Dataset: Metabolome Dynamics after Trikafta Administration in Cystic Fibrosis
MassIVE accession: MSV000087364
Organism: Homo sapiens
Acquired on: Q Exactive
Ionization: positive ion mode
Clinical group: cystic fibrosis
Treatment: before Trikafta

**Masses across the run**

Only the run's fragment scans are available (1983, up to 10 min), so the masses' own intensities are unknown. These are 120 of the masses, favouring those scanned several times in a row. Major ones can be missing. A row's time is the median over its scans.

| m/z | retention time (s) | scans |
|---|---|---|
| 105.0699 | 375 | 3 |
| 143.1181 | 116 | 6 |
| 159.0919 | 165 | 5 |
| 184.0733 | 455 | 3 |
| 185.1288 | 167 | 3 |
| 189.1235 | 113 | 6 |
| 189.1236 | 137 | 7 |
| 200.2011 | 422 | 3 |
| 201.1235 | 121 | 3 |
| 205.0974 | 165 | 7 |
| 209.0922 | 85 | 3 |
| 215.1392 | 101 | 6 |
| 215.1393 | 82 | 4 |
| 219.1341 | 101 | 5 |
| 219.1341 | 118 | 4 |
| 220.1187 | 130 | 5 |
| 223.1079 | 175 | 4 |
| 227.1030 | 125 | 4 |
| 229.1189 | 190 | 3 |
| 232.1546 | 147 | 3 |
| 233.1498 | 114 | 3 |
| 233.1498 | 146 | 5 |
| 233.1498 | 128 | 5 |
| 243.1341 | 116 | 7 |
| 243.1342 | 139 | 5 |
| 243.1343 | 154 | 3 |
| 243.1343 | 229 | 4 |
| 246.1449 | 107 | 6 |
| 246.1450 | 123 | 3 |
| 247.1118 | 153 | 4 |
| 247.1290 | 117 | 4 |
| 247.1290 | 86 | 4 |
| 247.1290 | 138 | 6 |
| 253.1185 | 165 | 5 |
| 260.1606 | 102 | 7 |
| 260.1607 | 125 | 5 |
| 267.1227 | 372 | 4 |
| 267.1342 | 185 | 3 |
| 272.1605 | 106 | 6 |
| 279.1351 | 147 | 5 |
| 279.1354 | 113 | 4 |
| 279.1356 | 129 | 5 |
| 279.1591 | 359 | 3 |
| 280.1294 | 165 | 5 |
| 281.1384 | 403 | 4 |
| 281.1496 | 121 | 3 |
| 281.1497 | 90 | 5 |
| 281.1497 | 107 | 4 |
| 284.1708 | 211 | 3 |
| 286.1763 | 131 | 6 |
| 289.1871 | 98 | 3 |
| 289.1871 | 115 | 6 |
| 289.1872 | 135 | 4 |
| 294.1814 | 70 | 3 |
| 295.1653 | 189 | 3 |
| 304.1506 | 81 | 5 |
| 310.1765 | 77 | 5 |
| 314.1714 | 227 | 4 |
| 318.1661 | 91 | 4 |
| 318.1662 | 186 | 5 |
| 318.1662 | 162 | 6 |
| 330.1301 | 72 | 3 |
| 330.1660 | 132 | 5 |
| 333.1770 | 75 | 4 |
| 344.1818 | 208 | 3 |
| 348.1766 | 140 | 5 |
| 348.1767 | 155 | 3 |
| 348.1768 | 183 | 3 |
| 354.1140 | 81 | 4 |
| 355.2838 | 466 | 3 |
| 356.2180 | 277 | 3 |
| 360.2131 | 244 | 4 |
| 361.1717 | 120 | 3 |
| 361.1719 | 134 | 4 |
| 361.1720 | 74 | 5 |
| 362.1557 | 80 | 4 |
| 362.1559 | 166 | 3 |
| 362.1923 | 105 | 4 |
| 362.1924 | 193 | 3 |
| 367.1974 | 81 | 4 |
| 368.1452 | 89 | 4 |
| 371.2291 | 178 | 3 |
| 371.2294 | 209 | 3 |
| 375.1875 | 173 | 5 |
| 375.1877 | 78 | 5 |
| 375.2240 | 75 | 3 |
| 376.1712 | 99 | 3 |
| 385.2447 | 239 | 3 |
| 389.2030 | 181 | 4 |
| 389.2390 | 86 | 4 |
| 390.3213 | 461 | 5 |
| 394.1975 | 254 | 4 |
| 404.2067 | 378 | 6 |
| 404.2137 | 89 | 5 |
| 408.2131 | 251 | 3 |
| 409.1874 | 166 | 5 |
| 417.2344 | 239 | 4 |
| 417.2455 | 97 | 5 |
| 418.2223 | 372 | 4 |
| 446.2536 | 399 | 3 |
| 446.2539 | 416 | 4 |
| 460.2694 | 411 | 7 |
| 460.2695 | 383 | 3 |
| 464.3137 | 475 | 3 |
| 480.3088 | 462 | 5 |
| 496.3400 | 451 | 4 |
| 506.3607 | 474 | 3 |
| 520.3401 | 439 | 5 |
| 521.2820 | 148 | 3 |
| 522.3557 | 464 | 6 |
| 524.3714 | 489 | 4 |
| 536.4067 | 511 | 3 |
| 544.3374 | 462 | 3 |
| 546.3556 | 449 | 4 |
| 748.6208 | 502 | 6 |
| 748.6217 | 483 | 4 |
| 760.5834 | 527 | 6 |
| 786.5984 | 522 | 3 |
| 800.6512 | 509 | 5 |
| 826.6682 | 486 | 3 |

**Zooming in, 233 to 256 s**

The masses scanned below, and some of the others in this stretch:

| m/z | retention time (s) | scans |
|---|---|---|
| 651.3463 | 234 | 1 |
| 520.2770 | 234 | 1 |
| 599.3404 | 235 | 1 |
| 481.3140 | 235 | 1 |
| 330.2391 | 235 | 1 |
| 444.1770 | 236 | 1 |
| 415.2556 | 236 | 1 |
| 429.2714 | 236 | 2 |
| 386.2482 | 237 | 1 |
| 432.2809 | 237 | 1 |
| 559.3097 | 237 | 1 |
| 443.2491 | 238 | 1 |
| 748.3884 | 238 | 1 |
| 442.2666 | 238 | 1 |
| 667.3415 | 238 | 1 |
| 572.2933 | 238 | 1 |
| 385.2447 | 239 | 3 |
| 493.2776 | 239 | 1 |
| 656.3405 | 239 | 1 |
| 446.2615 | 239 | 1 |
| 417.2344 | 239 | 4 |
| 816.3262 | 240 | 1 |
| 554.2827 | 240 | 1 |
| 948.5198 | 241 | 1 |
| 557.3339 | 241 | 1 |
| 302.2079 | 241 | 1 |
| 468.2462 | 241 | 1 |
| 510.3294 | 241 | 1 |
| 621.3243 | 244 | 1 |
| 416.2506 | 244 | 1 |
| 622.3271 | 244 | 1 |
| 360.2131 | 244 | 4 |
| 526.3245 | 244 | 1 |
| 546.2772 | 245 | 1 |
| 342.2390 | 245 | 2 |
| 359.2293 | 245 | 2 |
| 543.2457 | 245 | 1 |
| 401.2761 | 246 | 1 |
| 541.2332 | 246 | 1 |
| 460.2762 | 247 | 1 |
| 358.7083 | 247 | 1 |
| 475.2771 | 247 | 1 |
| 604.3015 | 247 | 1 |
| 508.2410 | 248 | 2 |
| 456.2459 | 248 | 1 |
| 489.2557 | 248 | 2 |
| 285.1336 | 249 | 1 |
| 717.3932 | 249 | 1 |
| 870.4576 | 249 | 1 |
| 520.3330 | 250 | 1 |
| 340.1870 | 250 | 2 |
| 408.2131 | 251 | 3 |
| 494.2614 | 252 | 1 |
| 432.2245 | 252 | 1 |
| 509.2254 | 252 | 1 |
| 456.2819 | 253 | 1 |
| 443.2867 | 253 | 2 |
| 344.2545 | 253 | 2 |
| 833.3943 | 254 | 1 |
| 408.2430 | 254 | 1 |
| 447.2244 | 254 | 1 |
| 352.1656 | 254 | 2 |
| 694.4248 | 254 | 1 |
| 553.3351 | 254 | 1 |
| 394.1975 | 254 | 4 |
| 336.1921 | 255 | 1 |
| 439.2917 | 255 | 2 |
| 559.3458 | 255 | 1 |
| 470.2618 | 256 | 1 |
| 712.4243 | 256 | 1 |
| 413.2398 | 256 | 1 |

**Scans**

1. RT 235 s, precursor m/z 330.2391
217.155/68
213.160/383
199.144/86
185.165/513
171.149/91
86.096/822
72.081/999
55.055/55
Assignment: Tentatively Val-Val-Ile, CCC(C)C(NC(=O)C(NC(=O)C(N)C(C)C)C(C)C)C(=O)O or a related isomer (C16H31N3O4, [M+H]+). Likely class: Polypeptides.
Structure candidates for C16H31N3O4 [M+H]+, most likely first:
Val-Val-Ile, CCC(C)C(NC(=O)C(NC(=O)C(N)C(C)C)C(C)C)C(=O)O (0.21)
Val-Ile-Val, CCC(C)C(NC(=O)C(N)C(C)C)C(=O)NC(C(=O)O)C(C)C (0.13)
none of these (0.66)
Fragment ions:
55.055 = C4H7+
72.081 = C4H10N+
86.096 = C5H12N+
171.149 = C9H19N2O+
185.165 = C10H21N2O+
199.144 = C10H19N2O2+
213.160 = C11H21N2O2+
217.155 = C10H21N2O3+

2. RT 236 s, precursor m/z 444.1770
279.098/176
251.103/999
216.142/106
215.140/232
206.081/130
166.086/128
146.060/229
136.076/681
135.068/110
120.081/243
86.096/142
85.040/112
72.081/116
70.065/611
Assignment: Likely Tyr-Asp-Phe, NC(Cc1ccc(O)cc1)C(=O)NC(CC(=O)O)C(=O)NC(Cc1ccccc1)C(=O)O or a close isomer (C22H25N3O7, [M+H]+).
Fragment ions:
70.065 = C4H8N+
72.081 = C4H10N+
85.040 = C3H5N2O+
86.096 = C5H12N+
120.081 = C8H10N+
135.068 = C8H9NO+•
136.076 = C8H10NO+
146.060 = C9H8NO+
166.086 = C9H12NO2+
206.081 = C11H12NO3+
215.140 = C10H19N2O3+
251.103 = C12H15N2O4+
279.098 = C13H15N2O5+

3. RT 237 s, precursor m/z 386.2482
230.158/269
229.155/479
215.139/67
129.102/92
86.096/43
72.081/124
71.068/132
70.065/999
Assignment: C18H33N4O5+; most likely C18H32N4O5 as [M+H]+. No structure assigned. Likely class: Polypeptides. The selected precursor is its M+1 isotope peak.

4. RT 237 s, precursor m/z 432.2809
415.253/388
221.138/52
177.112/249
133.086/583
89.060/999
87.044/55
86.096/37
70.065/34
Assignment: [M+NH4]+ of C18H38O10, probably Nonaethylene glycol, OCCOCCOCCOCCOCCOCCOCCOCCOCCO. Likely class: Organooxygen compounds.
Structure candidates for C18H38O10 [M+NH4]+, most likely first:
Nonaethylene glycol, OCCOCCOCCOCCOCCOCCOCCOCCOCCO (0.88)
none of these (0.12)
Fragment ions:
87.044 = C4H7O2+
89.060 = C4H9O2+
133.086 = C6H13O3+
177.112 = C8H17O4+
221.138 = C10H21O5+
415.253 = C18H39O10+ (loss of NH3)

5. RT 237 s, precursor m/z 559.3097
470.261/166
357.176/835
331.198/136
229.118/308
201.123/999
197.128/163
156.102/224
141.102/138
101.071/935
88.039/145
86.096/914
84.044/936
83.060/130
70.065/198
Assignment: C24H43N6O9+; most likely C24H42N6O9 as [M+H]+. No structure assigned.
Structure candidates for C24H42N6O9 [M+H]+, most likely first:
CC(C)CC(NC(=O)C(N)CC(=O)O)C(=O)NC(CCC(N)=O)C(=O)NC(CC(C)C)C(=O)NC(C)C(=O)O (in silico) (0.10)
none of these (0.90)
Fragment ions:
70.065 = C4H8N+
83.060 = C4H7N2+
84.044 = C4H6NO+
86.096 = C5H12N+
88.039 = C3H6NO2+
101.071 = C4H9N2O+
141.102 = C7H13N2O+
156.102 = C8H14NO2+
197.128 = C10H17N2O2+
201.123 = C9H17N2O3+
229.118 = C10H17N2O4+
331.198 = C14H27N4O5+
357.176 = C15H25N4O6+
470.261 = C21H36N5O7+ (loss of C3H7NO2)

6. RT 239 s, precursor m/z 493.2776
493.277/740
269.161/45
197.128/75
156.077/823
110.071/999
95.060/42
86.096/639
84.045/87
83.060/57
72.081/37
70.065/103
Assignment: Best ion formula, uncertain: C23H37N6O6+.
Fragment ions:
70.065 = C4H8N+
83.060 = C4H7N2+
84.045 = C4H6NO+
86.096 = C5H12N+
95.060 = C5H7N2+
110.071 = C5H8N3+
156.077 = C6H10N3O2+
197.128 = C10H17N2O2+
269.161 = C12H21N4O3+
493.277 = C23H37N6O6+ precursor

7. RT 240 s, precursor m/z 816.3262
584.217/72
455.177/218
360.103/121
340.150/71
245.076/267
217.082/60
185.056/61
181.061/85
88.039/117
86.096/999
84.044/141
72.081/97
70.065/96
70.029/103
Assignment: Small ions: 88.039 C3H6NO2+, 86.096 C5H12N+, 84.044 C4H6NO+, 72.081 C4H10N+, 70.065 C4H8N+, 70.029 C3H4NO+. Commonly read as 86.096 (leucine or isoleucine immonium), though other structures fit.

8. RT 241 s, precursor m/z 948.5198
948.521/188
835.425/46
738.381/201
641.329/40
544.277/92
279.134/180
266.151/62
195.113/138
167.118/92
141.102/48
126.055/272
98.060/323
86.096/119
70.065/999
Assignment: Small ions: 167.118 C9H15N2O+, 126.055 C6H8NO2+, 98.060 C5H8NO+, 86.096 C5H12N+, 70.065 C4H8N+. Commonly read as 70.065 (proline immonium), though other structures fit.

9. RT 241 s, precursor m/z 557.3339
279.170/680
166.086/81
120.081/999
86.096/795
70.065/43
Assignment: Best ion formula, uncertain: C30H45N4O6+. This scan alone may not settle the call.
Fragment ions:
70.065 = C4H8N+
86.096 = C5H12N+
120.081 = C8H10N+
166.086 = C9H12NO2+
279.170 = C15H23N2O3+

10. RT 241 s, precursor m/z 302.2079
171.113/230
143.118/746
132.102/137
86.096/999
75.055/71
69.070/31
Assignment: C14H28N3O4+; most likely C14H27N3O4 as [M+H]+. No structure assigned.
Structure candidates for C14H27N3O4 [M+H]+, most likely first:
Gly-Ile-Ile, CCC(C)C(NC(=O)C(NC(=O)CN)C(C)CC)C(=O)O (0.17)
Gly-Leu-Ile, CCC(C)C(NC(=O)C(CC(C)C)NC(=O)CN)C(=O)O (0.05)
Gly-Ile-Leu, CCC(C)C(NC(=O)CN)C(=O)NC(CC(C)C)C(=O)O (0.04)
none of these (0.74)
Fragment ions:
75.055 = C2H7N2O+
86.096 = C5H12N+
132.102 = C6H14NO2+
143.118 = C7H15N2O+
171.113 = C8H15N2O2+

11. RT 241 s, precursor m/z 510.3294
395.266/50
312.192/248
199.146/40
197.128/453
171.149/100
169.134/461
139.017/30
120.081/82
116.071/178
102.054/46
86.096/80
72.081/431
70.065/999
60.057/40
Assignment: Likely CC(C)C(N)C(=O)NC(C(=O)N1CCCC1C(=O)NC(C(=O)N1CCCC1C(=O)O)C(C)C)C(C)C or a close isomer (C25H43N5O6, [M+H]+). Likely class: Polypeptides.
Fragment ions:
70.065 = C4H8N+
72.081 = C4H10N+
86.096 = C5H12N+
102.054 = C4H8NO2+
116.071 = C5H10NO2+
120.081 = C8H10N+
169.134 = C9H17N2O+
171.149 = C9H19N2O+
197.128 = C10H17N2O2+
312.192 = C15H26N3O4+

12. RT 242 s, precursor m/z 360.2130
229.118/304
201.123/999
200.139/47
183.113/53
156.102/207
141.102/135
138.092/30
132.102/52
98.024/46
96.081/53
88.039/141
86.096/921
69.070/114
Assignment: C16H30N3O6+; most likely C16H29N3O6 as [M+H]+. No structure assigned. Likely class: Polypeptides.
Structure candidates for C16H29N3O6 [M+H]+, most likely first:
Asp-Ile-Ile, CCC(C)C(NC(=O)C(NC(=O)C(N)CC(=O)O)C(C)CC)C(=O)O (0.11)
Asp-Leu-Ile, CCC(C)C(NC(=O)C(CC(C)C)NC(=O)C(N)CC(=O)O)C(=O)O (0.08)
Asp-Leu-Leu, CC(C)CC(NC(=O)C(CC(C)C)NC(=O)C(N)CC(=O)O)C(=O)O (0.07)
Asp-Ile-Leu, CCC(C)C(NC(=O)C(N)CC(=O)O)C(=O)NC(CC(C)C)C(=O)O (0.07)
none of these (0.67)
Fragment ions:
69.070 = C5H9+
86.096 = C5H12N+
88.039 = C3H6NO2+
96.081 = C6H10N+
98.024 = C4H4NO2+
132.102 = C6H14NO2+
141.102 = C7H13N2O+
156.102 = C8H14NO2+
183.113 = C9H15N2O2+
200.139 = C9H18N3O2+
201.123 = C9H17N2O3+
229.118 = C10H17N2O4+

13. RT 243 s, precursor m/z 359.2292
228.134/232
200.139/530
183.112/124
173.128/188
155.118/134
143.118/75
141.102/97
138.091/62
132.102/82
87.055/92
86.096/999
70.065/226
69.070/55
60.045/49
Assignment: Tentatively Asn-Leu-Ile, CCC(C)C(NC(=O)C(CC(C)C)NC(=O)C(N)CC(N)=O)C(=O)O or a related isomer (C16H30N4O5, [M+H]+). Likely class: Polypeptides.
Fragment ions:
60.045 = C2H6NO+
69.070 = C5H9+
70.065 = C4H8N+
86.096 = C5H12N+
87.055 = C3H7N2O+
132.102 = C6H14NO2+
138.091 = C8H12NO+
141.102 = C7H13N2O+
143.118 = C7H15N2O+
155.118 = C8H15N2O+
173.128 = C8H17N2O2+
183.112 = C9H15N2O2+
200.139 = C9H18N3O2+
228.134 = C10H18N3O3+

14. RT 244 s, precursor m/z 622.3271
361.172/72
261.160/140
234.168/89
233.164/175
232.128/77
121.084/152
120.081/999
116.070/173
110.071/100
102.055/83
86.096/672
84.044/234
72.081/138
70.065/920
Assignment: C29H45N6O9+; most likely C29H44N6O9 as [M+H]+. No structure assigned. The selected precursor is its M+1 isotope peak.

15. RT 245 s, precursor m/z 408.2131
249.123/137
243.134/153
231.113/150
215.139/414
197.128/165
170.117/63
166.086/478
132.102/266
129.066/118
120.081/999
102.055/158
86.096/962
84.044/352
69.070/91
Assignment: Tentatively Glu-Ile-Phe, CCC(C)C(NC(=O)C(N)CCC(=O)O)C(=O)NC(Cc1ccccc1)C(=O)O or a related isomer (C20H29N3O6, [M+H]+). Likely class: Polypeptides.
Fragment ions:
69.070 = C5H9+
84.044 = C4H6NO+
86.096 = C5H12N+
102.055 = C4H8NO2+
120.081 = C8H10N+
129.066 = C5H9N2O2+
132.102 = C6H14NO2+
166.086 = C9H12NO2+
170.117 = C9H16NO2+
197.128 = C10H17N2O2+
215.139 = C10H19N2O3+
231.113 = C13H15N2O2+
243.134 = C11H19N2O4+
249.123 = C13H17N2O3+

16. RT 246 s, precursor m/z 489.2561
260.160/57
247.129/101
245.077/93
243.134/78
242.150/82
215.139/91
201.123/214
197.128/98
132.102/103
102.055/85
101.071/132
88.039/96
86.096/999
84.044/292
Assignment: C21H37N4O9+; most likely C21H36N4O9 as [M+H]+. No structure assigned. Likely class: Polypeptides. This scan alone may not settle the call.
Fragment ions:
84.044 = C4H6NO+
86.096 = C5H12N+
88.039 = C3H6NO2+
101.071 = C4H9N2O+
102.055 = C4H8NO2+
132.102 = C6H14NO2+
197.128 = C10H17N2O2+
201.123 = C9H17N2O3+
215.139 = C10H19N2O3+
242.150 = C11H20N3O3+
243.134 = C11H19N2O4+
245.077 = C9H13N2O6+
247.129 = C10H19N2O5+
260.160 = C11H22N3O4+

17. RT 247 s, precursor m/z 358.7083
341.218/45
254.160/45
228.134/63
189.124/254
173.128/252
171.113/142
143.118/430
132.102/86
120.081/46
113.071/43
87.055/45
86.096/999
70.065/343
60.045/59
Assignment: Small ions: 143.118 C7H15N2O+, 132.102 C6H14NO2+, 86.096 C5H12N+, 70.065 C4H8N+, 60.045 C2H6NO+. Commonly read as 86.096 (leucine or isoleucine immonium), 70.065 (proline immonium), though other structures fit.

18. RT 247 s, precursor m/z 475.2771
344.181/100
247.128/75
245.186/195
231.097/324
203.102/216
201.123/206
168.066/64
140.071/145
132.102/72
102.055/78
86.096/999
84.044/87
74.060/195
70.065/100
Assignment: C21H39N4O8+; most likely C21H38N4O8 as [M+H]+. No structure assigned. This scan alone may not settle the call.
Fragment ions:
70.065 = C4H8N+
74.060 = C3H8NO+
84.044 = C4H6NO+
86.096 = C5H12N+
102.055 = C4H8NO2+
132.102 = C6H14NO2+
140.071 = C7H10NO2+
168.066 = C8H10NO3+
201.123 = C9H17N2O3+
203.102 = C8H15N2O4+
231.097 = C9H15N2O5+
245.186 = C12H25N2O3+
247.128 = C10H19N2O5+
344.181 = C15H26N3O6+

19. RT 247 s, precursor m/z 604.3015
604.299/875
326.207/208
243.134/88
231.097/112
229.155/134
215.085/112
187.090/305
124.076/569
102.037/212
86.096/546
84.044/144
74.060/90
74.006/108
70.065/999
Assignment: Small ions: 124.076 C7H10NO+, 86.096 C5H12N+, 84.044 C4H6NO+, 74.060 C3H8NO+, 70.065 C4H8N+. Commonly read as 86.096 (leucine or isoleucine immonium), 70.065 (proline immonium), though other structures fit.

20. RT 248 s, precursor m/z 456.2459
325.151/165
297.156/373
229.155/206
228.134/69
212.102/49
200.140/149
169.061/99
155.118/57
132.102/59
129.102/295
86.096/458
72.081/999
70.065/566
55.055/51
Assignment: C20H34N5O7+; most likely C20H33N5O7 as [M+H]+. No structure assigned.
Fragment ions:
55.055 = C4H7+
70.065 = C4H8N+
72.081 = C4H10N+
86.096 = C5H12N+
129.102 = C6H13N2O+
132.102 = C6H14NO2+
155.118 = C8H15N2O+
169.061 = C7H9N2O3+
200.140 = C9H18N3O2+
212.102 = C9H14N3O3+
228.134 = C10H18N3O3+
229.155 = C11H21N2O3+
297.156 = C13H21N4O4+
325.151 = C14H21N4O5+

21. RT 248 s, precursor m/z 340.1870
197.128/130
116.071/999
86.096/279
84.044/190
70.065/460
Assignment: Tentatively CCC(C)C(NC(=O)C1CCC(=O)N1)C(=O)N1CCCC1C(=O)O or a related isomer (C16H25N3O5, [M+H]+).
Fragment ions:
70.065 = C4H8N+
84.044 = C4H6NO+
86.096 = C5H12N+
116.071 = C5H10NO2+
197.128 = C10H17N2O2+

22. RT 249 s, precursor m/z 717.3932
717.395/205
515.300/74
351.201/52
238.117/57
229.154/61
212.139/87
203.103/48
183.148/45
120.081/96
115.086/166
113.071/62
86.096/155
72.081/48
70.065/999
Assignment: Best ion formula, uncertain: C34H53N8O9+. Another ion of the same compound would help confirm this.
Fragment ions:
70.065 = C4H8N+
72.081 = C4H10N+
86.096 = C5H12N+
113.071 = C5H9N2O+
115.086 = C5H11N2O+
120.081 = C8H10N+
212.139 = C10H18N3O2+
229.154 = C11H21N2O3+
351.201 = C16H31O8+
717.395 = C34H53N8O9+ precursor

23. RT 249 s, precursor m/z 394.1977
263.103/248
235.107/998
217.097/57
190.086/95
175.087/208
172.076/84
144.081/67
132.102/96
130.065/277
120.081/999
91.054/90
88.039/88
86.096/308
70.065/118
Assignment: C19H28N3O6+; most likely C19H27N3O6 as [M+H]+. No structure assigned. Likely class: Polypeptides.
Fragment ions:
70.065 = C4H8N+
86.096 = C5H12N+
88.039 = C3H6NO2+
91.054 = C7H7+
120.081 = C8H10N+
130.065 = C9H8N+
132.102 = C6H14NO2+
144.081 = C10H10N+
172.076 = C11H10NO+
175.087 = C10H11N2O+
190.086 = C11H12NO2+
217.097 = C12H13N2O2+
235.107 = C12H15N2O3+
263.103 = C13H15N2O4+

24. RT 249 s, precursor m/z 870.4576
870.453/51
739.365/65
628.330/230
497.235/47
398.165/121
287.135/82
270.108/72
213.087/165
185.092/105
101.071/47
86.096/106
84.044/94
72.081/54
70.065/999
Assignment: C38H64N9O14+; most likely C38H63N9O14 as [M+H]+. No structure assigned. Likely class: Polypeptides.
Fragment ions:
70.065 = C4H8N+
72.081 = C4H10N+
84.044 = C4H6NO+
86.096 = C5H12N+
101.071 = C4H9N2O+
185.092 = C8H13N2O3+
213.087 = C9H13N2O4+
270.108 = C11H16N3O5+
870.453 = C38H64N9O14+ precursor

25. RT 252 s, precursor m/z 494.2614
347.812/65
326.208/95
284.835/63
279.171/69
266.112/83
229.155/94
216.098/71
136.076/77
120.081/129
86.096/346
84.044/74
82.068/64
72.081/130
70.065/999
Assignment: C23H36N5O7+; most likely C23H35N5O7 as [M+H]+. No structure assigned. Likely class: Polypeptides. This scan alone may not settle the call.
Fragment ions:
70.065 = C4H8N+
72.081 = C4H10N+
84.044 = C4H6NO+
86.096 = C5H12N+
120.081 = C8H10N+
136.076 = C8H10NO+
216.098 = C8H14N3O4+
229.155 = C11H21N2O3+
279.171 = C15H23N2O3+
326.208 = C16H28N3O4+

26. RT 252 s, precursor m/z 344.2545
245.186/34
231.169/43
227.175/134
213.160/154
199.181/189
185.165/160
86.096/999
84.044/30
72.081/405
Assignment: Tentatively Val-Leu-Ile, CCC(C)C(NC(=O)C(CC(C)C)NC(=O)C(N)C(C)C)C(=O)O or a related isomer (C17H33N3O4, [M+H]+). Likely class: Polypeptides.
Fragment ions:
72.081 = C4H10N+
86.096 = C5H12N+
185.165 = C10H21N2O+
199.181 = C11H23N2O+
213.160 = C11H21N2O2+
227.175 = C12H23N2O2+
231.169 = C11H23N2O3+

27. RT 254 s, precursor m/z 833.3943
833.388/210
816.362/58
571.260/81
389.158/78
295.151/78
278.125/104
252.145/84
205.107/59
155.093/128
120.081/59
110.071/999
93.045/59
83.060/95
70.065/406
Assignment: C40H53N10O10+; most likely C40H52N10O10 as [M+H]+. No structure assigned.
Structure candidates for C40H52N10O10 [M+H]+, most likely first:
NC(=O)NCCCC(NC(=O)C(N)Cc1cnc[nH]1)C(=O)NC(CCC(=O)O)C(=O)NC(Cc1ccccc1)C(=O)N1CCCC1C(=O)NC(Cc1ccccc1)C(=O)O (in silico) (0.20)
none of these (0.80)
Fragment ions:
70.065 = C4H8N+
83.060 = C4H7N2+
93.045 = C5H5N2+
110.071 = C5H8N3+
120.081 = C8H10N+
155.093 = C6H11N4O+
252.145 = C11H18N5O2+
278.125 = C12H16N5O3+
833.388 = C40H53N10O10+ precursor

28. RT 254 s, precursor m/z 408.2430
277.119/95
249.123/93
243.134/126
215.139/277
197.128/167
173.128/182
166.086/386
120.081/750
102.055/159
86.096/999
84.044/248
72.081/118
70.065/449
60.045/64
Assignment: Small ions: 173.128 C8H17N2O2+, 120.081 C8H10N+, 102.055 C4H8NO2+, 86.096 C5H12N+, 84.044 C4H6NO+, 72.081 C4H10N+, 70.065 C4H8N+, 60.045 C2H6NO+. Commonly read as 120.081 (phenylalanine immonium), 86.096 (leucine or isoleucine immonium), 84.044 (glutamate or glutamine fragment), though other structures fit.

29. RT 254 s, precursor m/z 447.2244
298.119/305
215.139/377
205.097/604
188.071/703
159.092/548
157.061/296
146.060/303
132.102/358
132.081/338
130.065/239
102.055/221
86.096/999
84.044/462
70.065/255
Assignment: Tentatively CCC(C)C(NC(=O)C(N)CCC(=O)O)C(=O)NC(Cc1c[nH]c2ccccc12)C(=O)O or a related isomer (C22H30N4O6, [M+H]+). Likely class: Polypeptides.
Fragment ions:
70.065 = C4H8N+
84.044 = C4H6NO+
86.096 = C5H12N+
102.055 = C4H8NO2+
130.065 = C9H8N+
132.081 = C9H10N+
132.102 = C6H14NO2+
146.060 = C9H8NO+
157.061 = C6H9N2O3+
159.092 = C10H11N2+
188.071 = C11H10NO2+
205.097 = C11H13N2O2+
215.139 = C10H19N2O3+
298.119 = C16H16N3O3+

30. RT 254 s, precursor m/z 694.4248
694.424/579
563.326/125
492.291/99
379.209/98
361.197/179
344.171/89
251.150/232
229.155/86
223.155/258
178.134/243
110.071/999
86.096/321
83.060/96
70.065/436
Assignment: C32H56N9O8+; most likely C32H55N9O8 as [M+H]+. No structure assigned.
Fragment ions:
70.065 = C4H8N+
83.060 = C4H7N2+
86.096 = C5H12N+
110.071 = C5H8N3+
178.134 = C10H16N3+
223.155 = C11H19N4O+
229.155 = C11H21N2O3+
251.150 = C12H19N4O2+
694.424 = C32H56N9O8+ precursor

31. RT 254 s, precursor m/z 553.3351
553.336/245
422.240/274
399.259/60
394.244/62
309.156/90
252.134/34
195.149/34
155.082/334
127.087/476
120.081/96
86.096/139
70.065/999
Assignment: Candidate ion formulas, none certain: C26H45N6O7+, score 0.16. Small ions: 155.082 C7H11N2O2+, 127.087 C6H11N2O+, 120.081 C8H10N+, 86.096 C5H12N+, 70.065 C4H8N+. Commonly read as 70.065 (proline immonium), though other structures fit.

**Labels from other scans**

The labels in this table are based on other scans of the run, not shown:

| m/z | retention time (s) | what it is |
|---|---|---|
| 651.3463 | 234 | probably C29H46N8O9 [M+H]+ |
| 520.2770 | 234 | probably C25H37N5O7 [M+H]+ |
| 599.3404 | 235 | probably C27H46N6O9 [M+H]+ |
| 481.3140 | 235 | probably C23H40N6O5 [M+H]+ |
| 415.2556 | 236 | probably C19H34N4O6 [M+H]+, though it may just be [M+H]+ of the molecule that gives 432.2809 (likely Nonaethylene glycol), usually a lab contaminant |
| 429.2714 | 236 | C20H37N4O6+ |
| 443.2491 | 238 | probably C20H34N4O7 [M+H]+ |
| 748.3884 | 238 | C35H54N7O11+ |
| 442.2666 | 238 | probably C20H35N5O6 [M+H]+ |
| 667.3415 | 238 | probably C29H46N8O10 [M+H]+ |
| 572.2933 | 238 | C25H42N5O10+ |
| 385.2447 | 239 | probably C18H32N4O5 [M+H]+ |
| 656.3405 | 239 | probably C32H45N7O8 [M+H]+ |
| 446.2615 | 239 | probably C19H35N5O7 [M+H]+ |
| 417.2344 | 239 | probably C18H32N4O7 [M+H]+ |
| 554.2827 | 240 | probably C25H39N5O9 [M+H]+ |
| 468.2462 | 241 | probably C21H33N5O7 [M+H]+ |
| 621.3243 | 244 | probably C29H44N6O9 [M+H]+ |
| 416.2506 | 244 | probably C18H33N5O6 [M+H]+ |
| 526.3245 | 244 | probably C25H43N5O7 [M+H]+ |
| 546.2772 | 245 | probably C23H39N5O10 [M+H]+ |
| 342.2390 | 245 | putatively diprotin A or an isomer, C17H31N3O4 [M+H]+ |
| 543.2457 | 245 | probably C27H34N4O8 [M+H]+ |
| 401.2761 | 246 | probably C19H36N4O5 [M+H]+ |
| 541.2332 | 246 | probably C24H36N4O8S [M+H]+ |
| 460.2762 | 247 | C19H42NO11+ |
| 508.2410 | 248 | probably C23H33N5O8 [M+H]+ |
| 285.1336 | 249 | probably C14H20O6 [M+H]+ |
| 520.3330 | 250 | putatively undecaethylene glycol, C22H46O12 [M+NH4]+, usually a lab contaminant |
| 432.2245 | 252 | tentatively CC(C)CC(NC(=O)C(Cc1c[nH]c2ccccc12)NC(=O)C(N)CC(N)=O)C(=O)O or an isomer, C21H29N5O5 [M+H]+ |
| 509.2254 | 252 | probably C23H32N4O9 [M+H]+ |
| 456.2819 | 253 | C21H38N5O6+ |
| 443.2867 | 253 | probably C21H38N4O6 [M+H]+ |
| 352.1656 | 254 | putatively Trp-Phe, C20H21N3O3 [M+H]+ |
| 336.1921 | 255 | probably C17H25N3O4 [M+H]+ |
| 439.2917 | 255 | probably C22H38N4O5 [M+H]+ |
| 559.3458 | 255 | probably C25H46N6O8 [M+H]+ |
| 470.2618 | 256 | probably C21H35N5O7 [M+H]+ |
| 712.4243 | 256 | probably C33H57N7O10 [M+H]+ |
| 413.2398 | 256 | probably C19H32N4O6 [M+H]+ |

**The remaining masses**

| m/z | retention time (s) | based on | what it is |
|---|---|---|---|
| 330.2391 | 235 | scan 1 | tentatively Val-Val-Ile or an isomer, C16H31N3O4 [M+H]+ |
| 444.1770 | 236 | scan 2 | likely Tyr-Asp-Phe or an isomer, C22H25N3O7 [M+H]+ |
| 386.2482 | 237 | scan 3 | perhaps an isotope peak of C18H33N4O5+ |
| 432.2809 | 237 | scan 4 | likely Nonaethylene glycol, C18H38O10 [M+NH4]+, usually a lab contaminant |
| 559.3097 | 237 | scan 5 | probably C24H42N6O9 [M+H]+ |
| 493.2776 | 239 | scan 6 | tentatively C23H37N6O6+ |
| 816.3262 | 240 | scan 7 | unknown |
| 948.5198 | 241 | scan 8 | unknown |
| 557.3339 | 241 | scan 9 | tentatively C30H45N4O6+ |
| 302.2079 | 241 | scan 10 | probably C14H27N3O4 [M+H]+ |
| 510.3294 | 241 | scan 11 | likely CC(C)C(N)C(=O)NC(C(=O)N1CCCC1C(=O)NC(C(=O)N1CCCC1C(=O)O)C(C)C)C(C)C or an isomer, C25H43N5O6 [M+H]+ |
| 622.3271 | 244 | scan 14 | perhaps an isotope peak of C29H45N6O9+ |
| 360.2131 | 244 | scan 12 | probably C16H29N3O6 [M+H]+ |
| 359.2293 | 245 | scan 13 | tentatively Asn-Leu-Ile or an isomer, C16H30N4O5 [M+H]+ |
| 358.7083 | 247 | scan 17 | unknown |
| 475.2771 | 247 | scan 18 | probably C21H38N4O8 [M+H]+ |
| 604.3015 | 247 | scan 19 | unknown |
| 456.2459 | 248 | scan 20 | probably C20H33N5O7 [M+H]+ |
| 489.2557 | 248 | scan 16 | probably C21H36N4O9 [M+H]+ |
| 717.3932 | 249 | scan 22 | tentatively C34H53N8O9+ |
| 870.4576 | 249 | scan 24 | probably C38H63N9O14 [M+H]+ |
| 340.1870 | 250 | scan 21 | tentatively CCC(C)C(NC(=O)C1CCC(=O)N1)C(=O)N1CCCC1C(=O)O or an isomer, C16H25N3O5 [M+H]+ |
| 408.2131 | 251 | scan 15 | tentatively Glu-Ile-Phe or an isomer, C20H29N3O6 [M+H]+ |
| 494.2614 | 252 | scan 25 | probably C23H35N5O7 [M+H]+ |
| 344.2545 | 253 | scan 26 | tentatively Val-Leu-Ile or an isomer, C17H33N3O4 [M+H]+ |
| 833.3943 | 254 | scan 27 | probably C40H52N10O10 [M+H]+ |
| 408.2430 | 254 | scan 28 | unknown |
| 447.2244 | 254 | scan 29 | tentatively CCC(C)C(NC(=O)C(N)CCC(=O)O)C(=O)NC(Cc1c[nH]c2ccccc12)C(=O)O or an isomer, C22H30N4O6 [M+H]+ |
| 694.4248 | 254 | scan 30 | probably C32H55N9O8 [M+H]+ |
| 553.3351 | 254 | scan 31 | unknown |
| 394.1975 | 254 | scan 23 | probably C19H27N3O6 [M+H]+ |